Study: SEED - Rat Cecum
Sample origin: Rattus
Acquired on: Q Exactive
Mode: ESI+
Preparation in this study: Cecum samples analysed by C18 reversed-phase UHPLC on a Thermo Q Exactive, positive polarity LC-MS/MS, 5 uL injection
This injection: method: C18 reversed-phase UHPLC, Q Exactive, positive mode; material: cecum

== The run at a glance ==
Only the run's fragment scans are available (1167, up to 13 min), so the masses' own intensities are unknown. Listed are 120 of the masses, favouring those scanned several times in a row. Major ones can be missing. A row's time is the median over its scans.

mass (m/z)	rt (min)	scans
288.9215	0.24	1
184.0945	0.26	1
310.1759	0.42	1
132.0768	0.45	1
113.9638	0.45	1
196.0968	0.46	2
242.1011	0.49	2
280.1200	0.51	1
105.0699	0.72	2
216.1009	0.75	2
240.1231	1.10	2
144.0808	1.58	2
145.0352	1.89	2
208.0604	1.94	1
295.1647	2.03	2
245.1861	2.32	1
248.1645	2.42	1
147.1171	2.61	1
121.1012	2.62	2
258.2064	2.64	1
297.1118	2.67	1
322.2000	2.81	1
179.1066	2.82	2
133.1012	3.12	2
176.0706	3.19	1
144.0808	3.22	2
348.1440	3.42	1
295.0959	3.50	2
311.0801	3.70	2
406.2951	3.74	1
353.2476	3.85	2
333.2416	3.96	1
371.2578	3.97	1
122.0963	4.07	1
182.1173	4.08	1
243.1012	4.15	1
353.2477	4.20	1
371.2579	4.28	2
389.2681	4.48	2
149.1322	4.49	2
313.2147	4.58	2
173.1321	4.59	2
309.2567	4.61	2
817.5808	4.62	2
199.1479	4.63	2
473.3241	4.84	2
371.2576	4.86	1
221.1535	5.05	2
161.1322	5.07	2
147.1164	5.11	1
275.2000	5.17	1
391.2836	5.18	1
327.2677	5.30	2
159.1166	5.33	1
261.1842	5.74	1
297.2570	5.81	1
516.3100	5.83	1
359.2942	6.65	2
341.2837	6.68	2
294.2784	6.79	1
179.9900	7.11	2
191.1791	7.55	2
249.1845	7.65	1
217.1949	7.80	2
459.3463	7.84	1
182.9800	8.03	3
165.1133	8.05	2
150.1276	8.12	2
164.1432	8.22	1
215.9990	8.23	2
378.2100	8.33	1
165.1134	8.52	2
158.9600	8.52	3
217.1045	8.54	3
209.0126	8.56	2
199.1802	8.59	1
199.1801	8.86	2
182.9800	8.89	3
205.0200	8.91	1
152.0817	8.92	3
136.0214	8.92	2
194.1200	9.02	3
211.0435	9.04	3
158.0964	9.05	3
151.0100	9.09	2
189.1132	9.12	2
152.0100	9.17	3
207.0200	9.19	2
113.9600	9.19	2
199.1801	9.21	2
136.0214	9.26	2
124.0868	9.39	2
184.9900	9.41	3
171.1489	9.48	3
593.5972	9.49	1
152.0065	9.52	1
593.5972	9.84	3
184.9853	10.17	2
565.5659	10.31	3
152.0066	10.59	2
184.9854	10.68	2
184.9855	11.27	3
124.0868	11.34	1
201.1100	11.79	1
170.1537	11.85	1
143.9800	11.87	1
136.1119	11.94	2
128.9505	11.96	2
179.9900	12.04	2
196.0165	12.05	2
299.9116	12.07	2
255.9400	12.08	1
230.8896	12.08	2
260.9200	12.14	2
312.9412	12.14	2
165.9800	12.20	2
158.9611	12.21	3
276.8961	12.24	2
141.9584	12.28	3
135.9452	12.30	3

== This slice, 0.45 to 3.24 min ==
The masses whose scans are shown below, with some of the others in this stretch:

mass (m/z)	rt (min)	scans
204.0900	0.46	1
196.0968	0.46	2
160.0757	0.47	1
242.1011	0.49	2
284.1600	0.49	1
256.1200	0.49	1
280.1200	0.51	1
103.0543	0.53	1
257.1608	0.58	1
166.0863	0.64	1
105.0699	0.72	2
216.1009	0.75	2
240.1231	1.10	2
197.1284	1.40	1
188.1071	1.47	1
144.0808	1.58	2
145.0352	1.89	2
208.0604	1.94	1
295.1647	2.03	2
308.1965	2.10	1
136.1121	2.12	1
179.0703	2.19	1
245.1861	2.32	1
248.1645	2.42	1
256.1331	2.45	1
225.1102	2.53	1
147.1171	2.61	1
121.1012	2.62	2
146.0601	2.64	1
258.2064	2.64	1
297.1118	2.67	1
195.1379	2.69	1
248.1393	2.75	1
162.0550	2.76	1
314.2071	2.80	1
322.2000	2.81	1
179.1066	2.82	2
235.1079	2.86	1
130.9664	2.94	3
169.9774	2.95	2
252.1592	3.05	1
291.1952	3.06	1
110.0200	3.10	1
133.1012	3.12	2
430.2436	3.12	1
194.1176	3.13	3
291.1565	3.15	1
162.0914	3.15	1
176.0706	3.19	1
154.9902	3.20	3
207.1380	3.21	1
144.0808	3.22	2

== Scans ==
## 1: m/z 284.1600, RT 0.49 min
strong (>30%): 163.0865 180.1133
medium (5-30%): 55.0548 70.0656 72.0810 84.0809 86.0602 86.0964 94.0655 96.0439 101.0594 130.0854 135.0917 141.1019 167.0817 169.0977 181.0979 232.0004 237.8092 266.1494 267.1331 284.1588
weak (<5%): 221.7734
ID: The ion is C13H22N3O4+.
Annotated peaks:
  284.1588 = C13H22N3O4+ (precursor)
  267.1331 = C13H19N2O4+
  266.1494 = C13H20N3O3+
  181.0979 = C9H13N2O2+
  180.1133 = C9H14N3O+
  169.0977 = C8H13N2O2+
  167.0817 = C8H11N2O2+
  163.0865 = C9H11N2O+
  141.1019 = C7H13N2O+
  135.0917 = C8H11N2+
  130.0854 = C6H12NO2+
  101.0594 = C5H9O2+
  96.0439 = C5H6NO+
  94.0655 = C6H8N+
  86.0964 = C5H12N+
  86.0602 = C4H8NO+
  84.0809 = C5H10N+
  72.0810 = C4H10N+
  70.0656 = C4H8N+
  55.0548 = C4H7+

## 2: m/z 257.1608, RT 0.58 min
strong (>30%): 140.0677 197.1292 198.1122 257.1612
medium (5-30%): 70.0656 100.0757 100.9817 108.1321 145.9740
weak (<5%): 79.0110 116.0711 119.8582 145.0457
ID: Likely formula C11H20N4O3 ([M+H]+, ion C11H21N4O3+).
Candidates for C11H20N4O3 [M+H]+, with the chance of each:
  N=C(N)NCCCCC(=O)N1CCCC1C(=O)O (in silico) (16%)
  other (84%)
Annotated peaks:
  257.1612 = C11H21N4O3+ (precursor)
  198.1122 = C10H16NO3+
  197.1292 = C10H17N2O2+
  116.0711 = C5H10NO2+
  100.0757 = C5H10NO+
  70.0656 = C4H8N+

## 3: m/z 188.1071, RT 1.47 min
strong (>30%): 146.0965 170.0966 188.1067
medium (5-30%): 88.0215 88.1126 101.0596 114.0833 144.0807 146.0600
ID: The ion is C12H14NO+.
Annotated peaks:
  188.1067 = C12H14NO+ (precursor)
  170.0966 = C12H12N+
  146.0965 = C10H12N+
  146.0600 = C9H8NO+
  144.0807 = C10H10N+

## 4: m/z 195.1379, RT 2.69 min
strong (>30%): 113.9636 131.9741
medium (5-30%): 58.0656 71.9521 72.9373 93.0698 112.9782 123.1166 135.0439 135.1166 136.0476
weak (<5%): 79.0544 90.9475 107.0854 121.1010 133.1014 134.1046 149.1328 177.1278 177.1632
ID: Likely formula C12H18O2 ([M+H]+, ion C12H19O2+). Some main peaks are unassigned, so the spectrum may be mixed.

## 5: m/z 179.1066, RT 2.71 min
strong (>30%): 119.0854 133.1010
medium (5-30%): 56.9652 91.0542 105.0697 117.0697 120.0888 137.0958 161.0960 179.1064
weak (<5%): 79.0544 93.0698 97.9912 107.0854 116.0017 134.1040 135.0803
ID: Likely formula C11H14O2 ([M+H]+, ion C11H15O2+).
Annotated peaks:
  179.1064 = C11H15O2+ (precursor)
  161.0960 = C11H13O+
  137.0958 = C9H13O+
  133.1010 = C10H13+
  119.0854 = C9H11+
  117.0697 = C9H9+
  105.0697 = C8H9+
  91.0542 = C7H7+

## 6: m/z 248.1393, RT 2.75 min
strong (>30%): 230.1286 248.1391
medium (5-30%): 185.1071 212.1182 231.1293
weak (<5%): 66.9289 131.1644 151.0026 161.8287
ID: Likely formula C13H17N3O2 ([M+H]+, ion C13H18N3O2+).
Candidates for C13H17N3O2 [M+H]+, with the chance of each:
  OC12ONC(c3ccccn3)C1N1CCC2CC1 (6%)
  5-[(3-cyano-4,6-dimethyl-2-pyridinyl)amino]pentanoic acid, Cc1cc(C)c(C#N)c(NCCCCC(=O)O)n1 (4%)
  other (90%)
Annotated peaks:
  248.1391 = C13H18N3O2+ (precursor)
  230.1286 = C13H16N3O+
  212.1182 = C13H14N3+
  185.1071 = C12H13N2+

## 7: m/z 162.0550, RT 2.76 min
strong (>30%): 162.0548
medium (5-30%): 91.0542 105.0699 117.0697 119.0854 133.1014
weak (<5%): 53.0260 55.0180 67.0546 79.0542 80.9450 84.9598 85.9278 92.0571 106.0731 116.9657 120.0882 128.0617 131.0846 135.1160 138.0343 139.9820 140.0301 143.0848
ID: Ion formula probably C9H8NO2+. A better scan would help confirm this.

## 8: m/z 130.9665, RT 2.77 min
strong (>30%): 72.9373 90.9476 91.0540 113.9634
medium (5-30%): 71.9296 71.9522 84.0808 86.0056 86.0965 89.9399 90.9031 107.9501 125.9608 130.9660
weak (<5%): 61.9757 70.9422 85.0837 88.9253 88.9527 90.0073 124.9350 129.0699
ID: Likely inorganic or metal-containing ion.

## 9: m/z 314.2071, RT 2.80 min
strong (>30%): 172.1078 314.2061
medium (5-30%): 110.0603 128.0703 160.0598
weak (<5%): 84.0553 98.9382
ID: Likely formula C15H27N3O4 ([M+H]+, ion C15H28N3O4+). A better scan would help confirm this.
Candidates for C15H27N3O4 [M+H]+, with the chance of each:
  CC(C)=CCCC(C(=O)O)C1CN(CC(O)CCO)C(=N)N1 (39%)
  other (61%)
Annotated peaks:
  314.2061 = C15H28N3O4+ (precursor)
  172.1078 = C7H14N3O2+
  160.0598 = C6H10NO4+
  128.0703 = C6H10NO2+
  110.0603 = C6H8NO+
  84.0553 = C3H6N3+

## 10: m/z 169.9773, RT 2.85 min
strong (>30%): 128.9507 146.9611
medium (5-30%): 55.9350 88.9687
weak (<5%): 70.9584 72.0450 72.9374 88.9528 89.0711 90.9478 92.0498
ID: Likely inorganic or metal-containing ion.

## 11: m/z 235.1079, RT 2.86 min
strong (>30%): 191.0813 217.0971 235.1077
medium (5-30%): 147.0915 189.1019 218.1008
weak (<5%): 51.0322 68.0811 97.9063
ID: Tentatively 4-(2-hydroxyethyl)-6,7-dimethyl-1H-quinoxaline-2,3-dione, Cc1cc2[nH]c(=O)c(=O)n(CCO)c2cc1C (C12H14N2O3, [M+H]+).
Candidates for C12H14N2O3 [M+H]+, with the chance of each:
  4-(2-hydroxyethyl)-6,7-dimethyl-1H-quinoxaline-2,3-dione, Cc1cc2[nH]c(=O)c(=O)n(CCO)c2cc1C (56%)
  other (44%)
Annotated peaks:
  235.1077 = C12H15N2O3+ (precursor)
  217.0971 = C12H13N2O2+
  191.0813 = C10H11N2O2+
  189.1019 = C11H13N2O+
  147.0915 = C9H11N2+

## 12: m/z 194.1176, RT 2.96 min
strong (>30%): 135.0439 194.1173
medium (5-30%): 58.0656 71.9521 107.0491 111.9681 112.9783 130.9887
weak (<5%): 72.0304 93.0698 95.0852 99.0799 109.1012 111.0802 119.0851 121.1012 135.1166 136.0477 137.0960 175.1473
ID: Likely formula C11H16NO2 ([M]+, ion C11H16NO2+).
Candidates for C11H16NO2 [M]+, with the chance of each:
  (4-carboxyphenyl)methyl-trimethylazanium, C[N+](C)(C)Cc1ccc(C(=O)O)cc1 (48%)
  (3-carboxyphenyl)methyl-trimethylazanium, C[N+](C)(C)Cc1cccc(C(=O)O)c1 (3%)
  other (49%)
Annotated peaks:
  194.1173 = C11H16NO2+ (precursor)
  137.0960 = C9H13O+
  135.1166 = C10H15+
  135.0439 = C8H7O2+
  107.0491 = C7H7O+
  58.0656 = C3H8N+

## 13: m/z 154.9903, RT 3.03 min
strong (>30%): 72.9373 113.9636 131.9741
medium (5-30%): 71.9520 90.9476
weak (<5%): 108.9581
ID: Likely inorganic or metal-containing ion.

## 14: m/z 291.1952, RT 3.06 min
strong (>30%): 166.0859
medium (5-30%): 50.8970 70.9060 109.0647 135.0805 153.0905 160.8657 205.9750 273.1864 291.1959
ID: Ion formula probably C18H27O3+. Some main peaks are unassigned, so the spectrum may be mixed.

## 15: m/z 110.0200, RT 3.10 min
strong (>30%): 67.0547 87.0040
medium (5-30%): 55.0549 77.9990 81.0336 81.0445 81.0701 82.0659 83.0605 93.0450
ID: Likely inorganic or metal-containing ion. A better scan would help confirm this.

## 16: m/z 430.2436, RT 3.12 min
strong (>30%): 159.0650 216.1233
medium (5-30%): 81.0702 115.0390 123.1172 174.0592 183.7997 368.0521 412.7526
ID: Likely COC(=O)CCC(=O)OCCN1C(C)(C)CC(OC(=O)CCC(=O)OC)CC1(C)C (C21H35NO8, [M+H]+).
Candidates for C21H35NO8 [M+H]+, with the chance of each:
  COC(=O)CCC(=O)OCCN1C(C)(C)CC(OC(=O)CCC(=O)OC)CC1(C)C (75%)
  other (25%)
Annotated peaks:
  216.1233 = C10H18NO4+
  159.0650 = C7H11O4+ (piece *CCOC(=O)CCC(=O)OC)
  123.1172 = C9H15+
  115.0390 = C5H7O3+ (piece *C(=O)CCC(=O)OC)
  81.0702 = C6H9+

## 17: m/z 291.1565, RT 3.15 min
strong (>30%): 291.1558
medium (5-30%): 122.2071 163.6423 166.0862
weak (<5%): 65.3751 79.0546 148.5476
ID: Ion formula probably C15H24NaO4+. A better scan would help confirm this.

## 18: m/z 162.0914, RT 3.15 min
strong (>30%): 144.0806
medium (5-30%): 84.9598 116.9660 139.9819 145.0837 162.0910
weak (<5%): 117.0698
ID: Likely Indole-3-ethanol, OCCc1c[nH]c2ccccc12 (C10H11NO, [M+H]+). Class: Indoles and derivatives.
Candidates for C10H11NO [M+H]+, with the chance of each:
  Indole-3-ethanol, OCCc1c[nH]c2ccccc12 (73%)
  other (27%)
Annotated peaks:
  162.0910 = C10H12NO+ (precursor)
  144.0806 = C10H10N+

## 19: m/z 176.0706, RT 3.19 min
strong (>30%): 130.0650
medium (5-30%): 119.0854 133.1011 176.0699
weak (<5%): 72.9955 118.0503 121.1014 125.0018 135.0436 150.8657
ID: Likely Indole-3-acetic acid, O=C(O)Cc1c[nH]c2ccccc12 (C10H9NO2, [M+H]+). Class: Indoles and derivatives.
Candidates for C10H9NO2 [M+H]+, with the chance of each:
  Indole-3-acetic acid, O=C(O)Cc1c[nH]c2ccccc12 (75%)
  other (25%)
Annotated peaks:
  176.0699 = C10H10NO2+ (precursor)
  130.0650 = C9H8N+ indolylmethyl (quinolinium)

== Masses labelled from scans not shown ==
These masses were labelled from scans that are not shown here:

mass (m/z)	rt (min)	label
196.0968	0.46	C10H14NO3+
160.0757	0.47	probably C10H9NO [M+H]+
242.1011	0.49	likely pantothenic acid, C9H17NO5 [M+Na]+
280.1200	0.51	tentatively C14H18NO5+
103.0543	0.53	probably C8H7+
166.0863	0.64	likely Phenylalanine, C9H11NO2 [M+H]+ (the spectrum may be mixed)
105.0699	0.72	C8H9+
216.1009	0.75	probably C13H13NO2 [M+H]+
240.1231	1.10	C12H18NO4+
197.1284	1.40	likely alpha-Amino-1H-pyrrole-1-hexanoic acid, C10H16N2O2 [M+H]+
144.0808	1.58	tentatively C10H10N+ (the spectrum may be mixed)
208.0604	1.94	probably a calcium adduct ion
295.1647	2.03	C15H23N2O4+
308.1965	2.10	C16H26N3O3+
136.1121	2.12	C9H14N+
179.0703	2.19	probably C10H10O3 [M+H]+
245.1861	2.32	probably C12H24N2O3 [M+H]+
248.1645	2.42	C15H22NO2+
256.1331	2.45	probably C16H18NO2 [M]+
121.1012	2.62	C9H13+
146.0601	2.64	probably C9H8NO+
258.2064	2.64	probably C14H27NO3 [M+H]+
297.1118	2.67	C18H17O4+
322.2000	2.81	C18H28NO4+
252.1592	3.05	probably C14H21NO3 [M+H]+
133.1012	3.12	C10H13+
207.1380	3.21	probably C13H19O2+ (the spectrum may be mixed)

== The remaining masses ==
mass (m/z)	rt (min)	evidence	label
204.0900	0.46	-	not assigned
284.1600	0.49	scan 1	C13H22N3O4+
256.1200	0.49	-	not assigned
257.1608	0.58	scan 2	probably C11H20N4O3 [M+H]+
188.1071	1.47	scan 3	C12H14NO+
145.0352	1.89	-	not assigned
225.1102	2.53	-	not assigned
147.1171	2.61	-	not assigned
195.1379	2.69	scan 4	probably C12H18O2 [M+H]+ (the spectrum may be mixed)
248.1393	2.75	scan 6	probably C13H17N3O2 [M+H]+
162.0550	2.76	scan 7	tentatively C9H8NO2+
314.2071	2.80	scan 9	probably C15H27N3O4 [M+H]+
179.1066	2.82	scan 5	probably C11H14O2 [M+H]+
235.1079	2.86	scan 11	tentatively 4-(2-hydroxyethyl)-6,7-dimethyl-1H-quinoxaline-2,3-dione, C12H14N2O3 [M+H]+
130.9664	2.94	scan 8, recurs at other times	probably an inorganic or metal-containing ion (perhaps background, or a peak's tail)
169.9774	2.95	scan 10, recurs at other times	probably an inorganic or metal-containing ion (perhaps background, or a peak's tail)
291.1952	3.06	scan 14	tentatively C18H27O3+ (the spectrum may be mixed)
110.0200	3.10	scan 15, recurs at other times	probably an inorganic or metal-containing ion (perhaps background, or a peak's tail)
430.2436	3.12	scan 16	likely COC(=O)CCC(=O)OCCN1C(C)(C)CC(OC(=O)CCC(=O)OC)CC1(C)C, C21H35NO8 [M+H]+, usually a lab contaminant
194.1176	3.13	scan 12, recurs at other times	probably C11H16NO2 [M]+ (perhaps background, or a peak's tail)
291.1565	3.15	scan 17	tentatively C15H24NaO4+
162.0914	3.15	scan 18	likely Indole-3-ethanol, C10H11NO [M+H]+
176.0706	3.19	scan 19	likely Indole-3-acetic acid, C10H9NO2 [M+H]+
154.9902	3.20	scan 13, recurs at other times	probably an inorganic or metal-containing ion (perhaps background, or a peak's tail)
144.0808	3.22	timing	probably [M+H-H2O]+ of the molecule that gives 162.0914 (likely Indole-3-ethanol)

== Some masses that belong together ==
- At 3.15 min, 2 masses probably come from one molecule, likely Indole-3-ethanol (C10H11NO): 162.0914 [M+H]+ and 144.0808 [M+H-H2O]+.